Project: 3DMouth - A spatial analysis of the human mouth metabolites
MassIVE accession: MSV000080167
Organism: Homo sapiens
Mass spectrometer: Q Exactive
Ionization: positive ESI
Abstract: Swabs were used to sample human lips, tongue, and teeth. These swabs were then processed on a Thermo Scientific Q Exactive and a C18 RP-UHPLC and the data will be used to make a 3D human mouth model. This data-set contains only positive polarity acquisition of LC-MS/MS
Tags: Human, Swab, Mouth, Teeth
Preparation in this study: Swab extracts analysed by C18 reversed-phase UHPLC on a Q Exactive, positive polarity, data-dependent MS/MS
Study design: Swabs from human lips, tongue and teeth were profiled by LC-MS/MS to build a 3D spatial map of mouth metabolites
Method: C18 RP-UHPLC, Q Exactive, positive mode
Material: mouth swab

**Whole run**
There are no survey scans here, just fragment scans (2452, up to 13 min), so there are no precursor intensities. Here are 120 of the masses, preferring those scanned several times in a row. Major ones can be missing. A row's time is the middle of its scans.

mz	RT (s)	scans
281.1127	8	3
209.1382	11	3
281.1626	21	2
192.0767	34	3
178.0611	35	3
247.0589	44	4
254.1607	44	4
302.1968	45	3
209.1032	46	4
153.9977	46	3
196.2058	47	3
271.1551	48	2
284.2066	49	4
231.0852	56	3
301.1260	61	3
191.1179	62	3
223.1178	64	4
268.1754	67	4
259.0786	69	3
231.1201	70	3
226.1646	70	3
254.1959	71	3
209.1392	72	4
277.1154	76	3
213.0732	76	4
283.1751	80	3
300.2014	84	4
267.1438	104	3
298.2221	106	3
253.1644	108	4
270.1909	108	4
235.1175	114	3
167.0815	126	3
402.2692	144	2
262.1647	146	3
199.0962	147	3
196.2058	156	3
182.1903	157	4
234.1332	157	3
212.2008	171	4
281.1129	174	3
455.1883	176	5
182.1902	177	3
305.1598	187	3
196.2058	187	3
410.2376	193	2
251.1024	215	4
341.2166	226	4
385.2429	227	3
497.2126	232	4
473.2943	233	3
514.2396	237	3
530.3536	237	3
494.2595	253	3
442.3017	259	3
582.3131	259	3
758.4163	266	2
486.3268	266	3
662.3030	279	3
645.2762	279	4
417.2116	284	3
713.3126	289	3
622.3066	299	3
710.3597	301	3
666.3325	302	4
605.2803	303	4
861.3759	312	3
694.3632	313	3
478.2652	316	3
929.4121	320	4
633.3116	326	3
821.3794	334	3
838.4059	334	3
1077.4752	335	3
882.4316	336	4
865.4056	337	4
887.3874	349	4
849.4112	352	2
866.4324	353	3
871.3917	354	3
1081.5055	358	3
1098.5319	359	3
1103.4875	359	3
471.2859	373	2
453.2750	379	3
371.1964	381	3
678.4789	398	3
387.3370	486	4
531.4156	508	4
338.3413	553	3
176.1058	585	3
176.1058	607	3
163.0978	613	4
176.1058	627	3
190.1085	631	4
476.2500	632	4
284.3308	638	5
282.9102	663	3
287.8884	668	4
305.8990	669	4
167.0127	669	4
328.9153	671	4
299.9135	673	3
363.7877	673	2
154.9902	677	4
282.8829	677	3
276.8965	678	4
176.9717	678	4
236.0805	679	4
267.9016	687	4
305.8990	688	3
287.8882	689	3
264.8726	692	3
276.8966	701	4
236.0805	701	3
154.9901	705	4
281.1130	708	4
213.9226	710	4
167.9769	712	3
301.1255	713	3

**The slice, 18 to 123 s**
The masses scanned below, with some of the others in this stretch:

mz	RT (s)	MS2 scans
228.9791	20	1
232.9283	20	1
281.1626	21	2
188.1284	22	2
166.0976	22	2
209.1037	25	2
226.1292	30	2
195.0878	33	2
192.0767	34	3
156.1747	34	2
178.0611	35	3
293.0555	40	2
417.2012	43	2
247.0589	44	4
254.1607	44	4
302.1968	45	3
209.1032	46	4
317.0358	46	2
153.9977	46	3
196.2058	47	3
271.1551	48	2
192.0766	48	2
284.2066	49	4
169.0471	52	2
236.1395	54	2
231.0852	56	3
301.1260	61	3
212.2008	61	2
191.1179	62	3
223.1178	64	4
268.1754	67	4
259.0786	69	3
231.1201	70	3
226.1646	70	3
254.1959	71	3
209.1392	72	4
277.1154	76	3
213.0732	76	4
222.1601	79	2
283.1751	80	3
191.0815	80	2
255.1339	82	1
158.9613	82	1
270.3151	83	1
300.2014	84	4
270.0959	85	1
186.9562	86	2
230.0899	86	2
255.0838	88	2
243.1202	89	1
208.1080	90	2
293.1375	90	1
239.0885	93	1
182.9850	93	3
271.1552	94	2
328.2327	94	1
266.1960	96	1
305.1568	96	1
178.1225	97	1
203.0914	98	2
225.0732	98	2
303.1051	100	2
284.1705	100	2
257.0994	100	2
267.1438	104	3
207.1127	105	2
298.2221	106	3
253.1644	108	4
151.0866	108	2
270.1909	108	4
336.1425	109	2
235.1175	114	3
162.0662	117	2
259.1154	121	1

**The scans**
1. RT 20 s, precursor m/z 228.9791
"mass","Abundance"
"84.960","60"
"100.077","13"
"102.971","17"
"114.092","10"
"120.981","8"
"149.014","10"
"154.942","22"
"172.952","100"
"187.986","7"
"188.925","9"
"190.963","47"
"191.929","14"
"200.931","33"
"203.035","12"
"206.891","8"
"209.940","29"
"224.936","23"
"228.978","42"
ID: Reads as inorganic or metal-containing ion.

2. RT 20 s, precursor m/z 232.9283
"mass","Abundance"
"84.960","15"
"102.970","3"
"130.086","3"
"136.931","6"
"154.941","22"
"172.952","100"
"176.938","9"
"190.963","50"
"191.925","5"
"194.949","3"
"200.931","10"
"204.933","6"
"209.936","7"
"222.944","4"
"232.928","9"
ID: Reads as inorganic or metal-containing ion.

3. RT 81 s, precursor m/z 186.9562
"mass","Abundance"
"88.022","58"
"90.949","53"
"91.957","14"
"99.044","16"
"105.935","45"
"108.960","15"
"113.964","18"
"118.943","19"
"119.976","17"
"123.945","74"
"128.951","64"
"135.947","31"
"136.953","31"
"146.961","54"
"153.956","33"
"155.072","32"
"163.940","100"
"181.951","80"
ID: Reads as inorganic or metal-containing ion.

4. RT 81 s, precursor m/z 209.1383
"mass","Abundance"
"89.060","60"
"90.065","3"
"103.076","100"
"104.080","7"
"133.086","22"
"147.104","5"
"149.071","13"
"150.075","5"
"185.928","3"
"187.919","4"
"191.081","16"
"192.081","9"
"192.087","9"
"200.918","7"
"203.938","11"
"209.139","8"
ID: [M+H]+ of C9H20O5, probably COCCOCCOCCOCCO. Likely class: Organooxygen compounds.
Possible structures for C9H20O5 [M+H]+ (probability): COCCOCCOCCOCCO, p=73%; none of these, p=27%
Peaks: 89.060 C4H9O2+; 103.076 C5H11O2+ (piece *CCOCCOC); 147.104 C7H15O3+ (piece *CCOCCOCCOC); 209.139 C9H21O5+ precursor

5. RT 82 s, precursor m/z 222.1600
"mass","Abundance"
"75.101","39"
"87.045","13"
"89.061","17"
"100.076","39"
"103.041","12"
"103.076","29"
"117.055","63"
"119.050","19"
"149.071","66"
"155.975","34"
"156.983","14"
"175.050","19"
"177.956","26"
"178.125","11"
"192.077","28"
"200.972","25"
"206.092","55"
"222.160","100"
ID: C12H20N3O+; most likely C12H19N3O as [M+H]+. No structure assigned. Much of the strong signal is not assigned to this ion.

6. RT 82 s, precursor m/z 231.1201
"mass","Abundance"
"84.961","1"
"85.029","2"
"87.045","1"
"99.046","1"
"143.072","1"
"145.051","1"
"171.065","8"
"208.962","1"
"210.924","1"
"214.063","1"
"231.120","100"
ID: Comes out with scan 4, and the two masses fit one molecule, C9H20O5, as [M+H]+ there and [M+Na]+ here. That would make the ion C9H20NaO5+.

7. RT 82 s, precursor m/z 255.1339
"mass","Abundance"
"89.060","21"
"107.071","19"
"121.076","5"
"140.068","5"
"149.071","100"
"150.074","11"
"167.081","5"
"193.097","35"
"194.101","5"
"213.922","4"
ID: [M+H]+ of C12H18N2O4; a weak lead is Cc1ccc(NC(=O)OCCOCCO)cc1N or something close to it. Likely class: Benzene and substituted derivatives.
Possible structures for C12H18N2O4 [M+H]+ (probability): Cc1ccc(NC(=O)OCCOCCO)cc1N, p=39%; Cc1ccc(N)cc1NC(=O)OCCOCCO, p=21%; Cc1c(N)cccc1NC(=O)OCCOCCO, p=15%; none of these, p=25%
Peaks: 89.060 C4H9O2+; 107.071 C4H11O3+; 121.076 C7H9N2+; 149.071 C8H9N2O+; 167.081 C8H11N2O2+; 193.097 C10H13N2O2+

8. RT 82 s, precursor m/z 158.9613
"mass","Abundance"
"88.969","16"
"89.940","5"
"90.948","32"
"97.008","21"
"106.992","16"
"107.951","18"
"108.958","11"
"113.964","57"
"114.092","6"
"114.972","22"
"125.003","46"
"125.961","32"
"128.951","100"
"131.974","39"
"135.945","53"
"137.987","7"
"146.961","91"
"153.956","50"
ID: Reads as salt cluster ion.

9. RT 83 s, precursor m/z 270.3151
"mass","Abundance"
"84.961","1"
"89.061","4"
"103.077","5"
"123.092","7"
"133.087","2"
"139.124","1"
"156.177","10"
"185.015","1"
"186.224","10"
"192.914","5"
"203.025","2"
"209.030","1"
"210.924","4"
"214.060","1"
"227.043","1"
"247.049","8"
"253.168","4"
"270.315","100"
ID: Best ion formula, uncertain: C18H40N+. This scan alone may not settle the call.

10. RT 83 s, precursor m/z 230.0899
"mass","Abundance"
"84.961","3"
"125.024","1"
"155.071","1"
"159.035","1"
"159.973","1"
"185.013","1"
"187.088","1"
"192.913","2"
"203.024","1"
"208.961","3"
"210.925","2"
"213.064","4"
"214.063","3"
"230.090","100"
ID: Ion formula C10H13N3NaO2+; adduct and structure open. Another ion of the same compound would help confirm this.

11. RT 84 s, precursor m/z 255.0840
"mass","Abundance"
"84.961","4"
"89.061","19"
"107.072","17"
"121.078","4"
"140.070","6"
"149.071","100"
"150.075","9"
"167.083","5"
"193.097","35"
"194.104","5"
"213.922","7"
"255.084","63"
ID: Best ion formula, uncertain: C10H16NaO6+. Another ion of the same compound would help confirm this. Much of the strong signal is not assigned to this ion.

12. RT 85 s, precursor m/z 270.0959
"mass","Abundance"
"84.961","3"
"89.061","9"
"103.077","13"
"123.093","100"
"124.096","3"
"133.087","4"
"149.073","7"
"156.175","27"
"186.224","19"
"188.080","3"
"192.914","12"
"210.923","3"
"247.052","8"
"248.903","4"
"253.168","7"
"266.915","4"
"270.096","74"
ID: Small ions: 123.093 C7H11N2+, 89.061 C4H9O2+.

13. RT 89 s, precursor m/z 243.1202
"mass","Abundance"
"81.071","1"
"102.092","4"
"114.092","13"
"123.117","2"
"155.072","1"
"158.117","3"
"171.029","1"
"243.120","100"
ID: Ion formula C10H20NaO5+; adduct and structure open. Another ion of the same compound would help confirm this.

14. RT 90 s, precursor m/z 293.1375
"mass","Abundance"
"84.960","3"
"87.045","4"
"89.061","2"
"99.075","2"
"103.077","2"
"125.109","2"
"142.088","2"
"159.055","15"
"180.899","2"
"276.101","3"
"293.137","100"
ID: Best ion formula, uncertain: C15H18N4NaO+. Another ion of the same compound would help confirm this.

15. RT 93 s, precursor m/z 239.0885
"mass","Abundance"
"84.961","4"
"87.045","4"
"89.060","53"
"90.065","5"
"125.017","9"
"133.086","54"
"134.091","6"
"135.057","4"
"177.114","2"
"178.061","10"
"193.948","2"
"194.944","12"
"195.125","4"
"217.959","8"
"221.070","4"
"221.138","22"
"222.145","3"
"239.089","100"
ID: Tentatively Lactone G (AA-DEG), O=C1CCCCC(=O)OCCOCCO1 (C10H16O5, [M+Na]+). Another ion of the same compound would help confirm this.
Peaks: 87.045 C4H7O2+; 89.060 C4H9O2+; 239.089 C10H16NaO5+ precursor

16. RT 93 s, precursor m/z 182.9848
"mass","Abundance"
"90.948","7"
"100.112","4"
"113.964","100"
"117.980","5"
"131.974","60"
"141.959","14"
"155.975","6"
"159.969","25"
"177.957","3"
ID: Reads as inorganic or metal-containing ion.

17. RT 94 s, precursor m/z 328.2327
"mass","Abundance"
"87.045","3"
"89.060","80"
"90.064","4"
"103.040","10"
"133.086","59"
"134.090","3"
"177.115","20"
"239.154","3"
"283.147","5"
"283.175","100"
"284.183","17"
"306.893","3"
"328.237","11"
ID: Tentatively CCOCCOCCOCCOCCOCCOCCO (C14H30O7, [M+NH4]+).
Possible structures for C14H30O7 [M+NH4]+ (probability): CCOCCOCCOCCOCCOCCOCCO, p=61%; none of these, p=39%
Peaks: 89.060 C4H9O2+; 103.040 C4H7O3+; 283.175 C12H27O7+; 328.237 C14H34NO7+ precursor

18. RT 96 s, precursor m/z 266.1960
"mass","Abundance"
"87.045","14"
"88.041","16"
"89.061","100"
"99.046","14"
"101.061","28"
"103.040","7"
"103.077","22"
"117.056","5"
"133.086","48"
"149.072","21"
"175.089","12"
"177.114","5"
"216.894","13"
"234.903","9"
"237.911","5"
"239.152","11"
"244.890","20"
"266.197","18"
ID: Formula candidates: C12H28NO5+ 0.33. Small ions: 89.061 C4H9O2+.

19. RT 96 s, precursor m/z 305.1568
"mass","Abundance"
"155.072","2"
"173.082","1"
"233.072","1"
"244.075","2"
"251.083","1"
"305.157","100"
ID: Best ion formula, uncertain: C12H26NaO7+. This scan alone may not settle the call.

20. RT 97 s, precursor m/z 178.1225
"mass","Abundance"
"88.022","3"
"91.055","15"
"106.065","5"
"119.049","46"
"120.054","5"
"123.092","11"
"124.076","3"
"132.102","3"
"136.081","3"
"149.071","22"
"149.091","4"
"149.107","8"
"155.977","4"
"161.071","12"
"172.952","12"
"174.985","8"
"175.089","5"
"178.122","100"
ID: C11H16NO+; most likely C11H15NO as [M+H]+. No structure assigned.

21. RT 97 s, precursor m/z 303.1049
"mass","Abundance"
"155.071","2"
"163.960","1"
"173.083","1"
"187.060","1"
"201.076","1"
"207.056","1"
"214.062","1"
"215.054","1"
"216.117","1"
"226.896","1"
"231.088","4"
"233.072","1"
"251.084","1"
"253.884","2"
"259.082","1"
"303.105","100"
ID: Best ion formula, uncertain: C11H20NaO8+.
Peaks: 173.083 C8H13O4+; 187.060 C8H11O5+; 231.088 C10H15O6+; 303.105 C11H20NaO8+ precursor

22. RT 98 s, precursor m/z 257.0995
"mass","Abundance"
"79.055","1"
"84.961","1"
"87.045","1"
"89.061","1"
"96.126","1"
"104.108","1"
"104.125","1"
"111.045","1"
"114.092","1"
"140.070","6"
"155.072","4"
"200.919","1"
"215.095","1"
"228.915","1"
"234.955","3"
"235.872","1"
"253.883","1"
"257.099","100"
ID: Ion formula C10H18NaO6+; adduct and structure open. Another ion of the same compound would help confirm this.

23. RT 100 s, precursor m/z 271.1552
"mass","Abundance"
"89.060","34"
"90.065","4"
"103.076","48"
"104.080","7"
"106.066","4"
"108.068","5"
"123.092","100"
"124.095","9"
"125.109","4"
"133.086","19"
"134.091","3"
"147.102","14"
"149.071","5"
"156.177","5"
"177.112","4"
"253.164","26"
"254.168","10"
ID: C15H19N4O+; most likely C15H18N4O as [M+H]+. No structure assigned.
Possible structures for C15H18N4O [M+H]+ (probability): 1,3-bis(5-amino-2-methylphenyl)urea, Cc1ccc(N)cc1NC(=O)Nc1cc(N)ccc1C, p=34%; 1,3-bis(3-amino-4-methylphenyl)urea, Cc1ccc(NC(=O)Nc2ccc(C)c(N)c2)cc1N, p=12%; 1,3-bis(3-amino-2-methylphenyl)urea, Cc1c(N)cccc1NC(=O)Nc1cccc(N)c1C, p=5%; none of these, p=49%
Peaks: 123.092 C7H11N2+; 125.109 C7H13N2+; 149.071 C8H9N2O+

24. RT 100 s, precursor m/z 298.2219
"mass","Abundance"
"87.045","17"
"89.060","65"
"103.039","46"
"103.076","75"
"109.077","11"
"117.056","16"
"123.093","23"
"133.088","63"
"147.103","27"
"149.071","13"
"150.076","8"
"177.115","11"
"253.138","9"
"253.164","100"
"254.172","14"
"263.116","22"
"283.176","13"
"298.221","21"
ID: Best ion formula, uncertain: C13H32NO6+.
Peaks: 87.045 C4H7O2+; 89.060 C4H9O2+; 103.039 C4H7O3+; 103.076 C5H11O2+; 117.056 C5H9O3+; 147.103 C7H15O3+; 150.076 C5H12NO4+; 253.164 C11H25O6+; 298.221 C13H32NO6+ precursor

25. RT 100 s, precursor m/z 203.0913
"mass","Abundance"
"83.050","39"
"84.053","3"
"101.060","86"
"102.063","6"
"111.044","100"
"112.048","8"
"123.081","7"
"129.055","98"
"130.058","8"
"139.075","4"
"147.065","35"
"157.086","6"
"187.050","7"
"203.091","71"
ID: C9H15O5+; most likely C9H14O5 as [M+H]+. No structure assigned.
Possible structures (probability): 6-(2,3-dihydroxypropoxy)-6-oxohexanoic acid, O=C(O)CCCCC(=O)OCC(O)CO as [M+H-H2O]+, p=9%; 6-(oxiran-2-ylmethoxy)-6-oxohexanoic acid, O=C(O)CCCCC(=O)OCC1CO1 as [M+H]+, p=3%; O=C1CCCCC(=O)OCC(O)CO1 as [M+H]+ (in silico), p=3%; none of these, p=85%
Peaks: 83.050 C5H7O+; 101.060 C5H9O2+; 111.044 C6H7O2+; 123.081 C8H11O+; 129.055 C6H9O3+; 139.075 C8H11O2+; 147.065 C6H11O4+; 157.086 C8H13O3+; 203.091 C9H15O5+ precursor

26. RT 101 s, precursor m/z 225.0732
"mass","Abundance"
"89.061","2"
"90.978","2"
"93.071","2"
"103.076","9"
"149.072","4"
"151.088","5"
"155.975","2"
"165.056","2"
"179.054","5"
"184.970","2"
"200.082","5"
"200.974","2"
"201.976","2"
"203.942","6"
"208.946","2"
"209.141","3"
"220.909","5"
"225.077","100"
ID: Comes out with scan 25, and together they fit one molecule, C9H14O5, as [M+H]+ there and [M+Na]+ here. From this scan alone: Small ions: 93.071 C7H9+, 89.061 C4H9O2+.

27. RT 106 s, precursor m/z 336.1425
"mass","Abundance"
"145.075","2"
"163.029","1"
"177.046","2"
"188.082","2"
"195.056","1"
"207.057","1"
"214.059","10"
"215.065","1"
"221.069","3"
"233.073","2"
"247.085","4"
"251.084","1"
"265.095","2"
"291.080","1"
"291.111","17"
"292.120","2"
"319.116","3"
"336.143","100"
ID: Best ion formula, uncertain: C16H19N5NaO2+. This scan alone may not settle the call.
Peaks: 207.057 C13H7N2O+; 214.059 C9H9N3NaO2+; 233.073 C15H9N2O+; 251.084 C15H11N2O2+; 319.116 C16H16N4NaO2+; 336.143 C16H19N5NaO2+ precursor

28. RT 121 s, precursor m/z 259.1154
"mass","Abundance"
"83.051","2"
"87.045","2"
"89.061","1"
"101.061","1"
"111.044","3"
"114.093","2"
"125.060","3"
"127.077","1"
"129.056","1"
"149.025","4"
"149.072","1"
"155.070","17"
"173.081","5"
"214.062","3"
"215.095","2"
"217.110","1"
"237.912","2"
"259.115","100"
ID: C10H20NaO6+; most likely C10H20O6 as [M+Na]+. No structure assigned. Likely class: Carboxylic acids and derivatives. Another ion of the same compound would help confirm this.
Peaks: 83.051 C5H7O+; 87.045 C4H7O2+; 89.061 C4H9O2+; 111.044 C6H7O2+; 125.060 C7H9O2+; 127.077 C7H11O2+; 129.056 C6H9O3+; 173.081 C8H13O4+; 217.110 C10H17O5+; 259.115 C10H20NaO6+ precursor

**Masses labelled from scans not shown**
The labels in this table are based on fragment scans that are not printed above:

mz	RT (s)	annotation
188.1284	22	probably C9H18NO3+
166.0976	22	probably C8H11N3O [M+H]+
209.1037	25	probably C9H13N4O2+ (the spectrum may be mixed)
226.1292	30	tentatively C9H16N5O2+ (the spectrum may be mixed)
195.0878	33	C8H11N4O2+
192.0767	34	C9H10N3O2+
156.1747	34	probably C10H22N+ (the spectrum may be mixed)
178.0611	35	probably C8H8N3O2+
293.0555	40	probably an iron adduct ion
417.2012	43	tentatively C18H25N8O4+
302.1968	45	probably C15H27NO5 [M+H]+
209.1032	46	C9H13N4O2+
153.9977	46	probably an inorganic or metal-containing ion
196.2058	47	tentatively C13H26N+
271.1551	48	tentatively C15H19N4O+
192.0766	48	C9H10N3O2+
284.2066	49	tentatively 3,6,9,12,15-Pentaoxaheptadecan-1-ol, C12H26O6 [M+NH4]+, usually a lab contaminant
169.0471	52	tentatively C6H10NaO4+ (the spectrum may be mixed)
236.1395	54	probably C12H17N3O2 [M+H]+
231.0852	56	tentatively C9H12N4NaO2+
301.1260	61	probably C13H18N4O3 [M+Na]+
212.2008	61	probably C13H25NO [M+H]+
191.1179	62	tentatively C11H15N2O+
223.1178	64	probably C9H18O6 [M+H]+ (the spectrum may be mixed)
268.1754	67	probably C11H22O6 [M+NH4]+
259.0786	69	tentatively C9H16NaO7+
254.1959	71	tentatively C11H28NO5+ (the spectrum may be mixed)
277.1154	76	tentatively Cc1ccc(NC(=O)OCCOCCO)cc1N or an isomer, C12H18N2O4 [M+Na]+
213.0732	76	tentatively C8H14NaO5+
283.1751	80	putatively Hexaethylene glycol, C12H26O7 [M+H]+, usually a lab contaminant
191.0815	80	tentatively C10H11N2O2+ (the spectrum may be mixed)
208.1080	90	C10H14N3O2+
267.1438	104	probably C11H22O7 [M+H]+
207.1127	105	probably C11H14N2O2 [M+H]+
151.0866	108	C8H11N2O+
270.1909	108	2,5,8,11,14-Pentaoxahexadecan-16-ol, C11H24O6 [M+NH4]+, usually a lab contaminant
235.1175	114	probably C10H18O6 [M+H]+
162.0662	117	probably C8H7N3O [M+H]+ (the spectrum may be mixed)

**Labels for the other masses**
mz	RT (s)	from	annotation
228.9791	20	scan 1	probably an inorganic or metal-containing ion
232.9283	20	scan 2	probably an inorganic or metal-containing ion
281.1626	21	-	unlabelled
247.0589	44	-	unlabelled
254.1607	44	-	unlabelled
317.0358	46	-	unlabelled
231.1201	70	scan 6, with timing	probably [M+Na]+ of the molecule that gives 209.1392 (likely COCCOCCOCCOCCO), usually a lab contaminant
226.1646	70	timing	probably [M+NH4]+ of the molecule that gives 209.1392 (likely COCCOCCOCCOCCO), usually a lab contaminant
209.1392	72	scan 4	likely COCCOCCOCCOCCO, C9H20O5 [M+H]+, usually a lab contaminant
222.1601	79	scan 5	probably C12H19N3O [M+H]+ (the spectrum may be mixed)
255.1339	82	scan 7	tentatively Cc1ccc(NC(=O)OCCOCCO)cc1N or an isomer, C12H18N2O4 [M+H]+
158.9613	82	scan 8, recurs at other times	probably a salt cluster ion (perhaps background, or a peak's tail)
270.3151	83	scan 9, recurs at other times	tentatively C18H40N+ (perhaps background, or a peak's tail)
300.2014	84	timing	probably [M+NH4]+ of the molecule that gives 283.1751 (putatively Hexaethylene glycol), usually a lab contaminant
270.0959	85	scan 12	unlabelled
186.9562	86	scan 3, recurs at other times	probably an inorganic or metal-containing ion (perhaps background, or a peak's tail)
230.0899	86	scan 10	probably C10H13N3NaO2+
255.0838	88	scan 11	tentatively C10H16NaO6+ (the spectrum may be mixed)
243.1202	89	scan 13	probably C10H20NaO5+
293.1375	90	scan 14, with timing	probably [M+Na]+ of the molecule that gives 271.1552 (C15H18N4O)
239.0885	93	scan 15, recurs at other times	tentatively Lactone G (AA-DEG), C10H16O5 [M+Na]+, usually a lab contaminant (perhaps background, or a peak's tail)
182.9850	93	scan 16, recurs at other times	probably an inorganic or metal-containing ion (perhaps background, or a peak's tail)
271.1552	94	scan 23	probably C15H18N4O [M+H]+
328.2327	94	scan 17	tentatively CCOCCOCCOCCOCCOCCOCCO, C14H30O7 [M+NH4]+, usually a lab contaminant
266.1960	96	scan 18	unlabelled
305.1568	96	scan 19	tentatively C12H26NaO7+
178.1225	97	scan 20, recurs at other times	probably C11H15NO [M+H]+ (perhaps background, or a peak's tail)
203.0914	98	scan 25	probably C9H14O5 [M+H]+
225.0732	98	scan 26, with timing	probably [M+Na]+ of the molecule that gives 203.0914 (C9H14O5)
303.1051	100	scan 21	tentatively C11H20NaO8+
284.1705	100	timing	probably [M+NH4]+ of the molecule that gives 267.1438 (C11H22O7)
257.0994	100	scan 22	probably C10H18NaO6+
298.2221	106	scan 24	tentatively C13H32NO6+, in a PEG-type series, so probably a contaminant
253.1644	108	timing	probably [M+H]+ of the molecule that gives 270.1909 (2,5,8,11,14-Pentaoxahexadecan-16-ol), usually a lab contaminant
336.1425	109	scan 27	tentatively C16H19N5NaO2+
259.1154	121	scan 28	probably C10H20O6 [M+Na]+

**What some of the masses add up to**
- At 72 s, 3 masses probably come from one molecule, likely COCCOCCOCCOCCO (C9H20O5), usually a lab contaminant: 209.1392 [M+H]+, 231.1201 [M+Na]+ and 226.1646 [M+NH4]+.
- At 80 s, 2 masses probably come from one molecule, putatively Hexaethylene glycol (C12H26O7), usually a lab contaminant: 283.1751 [M+H]+ and 300.2014 [M+NH4]+.
- At 94 s, 2 masses probably come from one molecule, C15H18N4O: 271.1552 [M+H]+ and 293.1375 [M+Na]+.
- At 98 s, 2 masses probably come from one molecule, C9H14O5: 203.0914 [M+H]+ and 225.0732 [M+Na]+.
- At 104 s, 2 masses probably come from one molecule, C11H22O7: 267.1438 [M+H]+ and 284.1705 [M+NH4]+.
- At 108 s, 2 masses probably come from one molecule, 2,5,8,11,14-Pentaoxahexadecan-16-ol (C11H24O6), usually a lab contaminant: 270.1909 [M+NH4]+ and 253.1644 [M+H]+.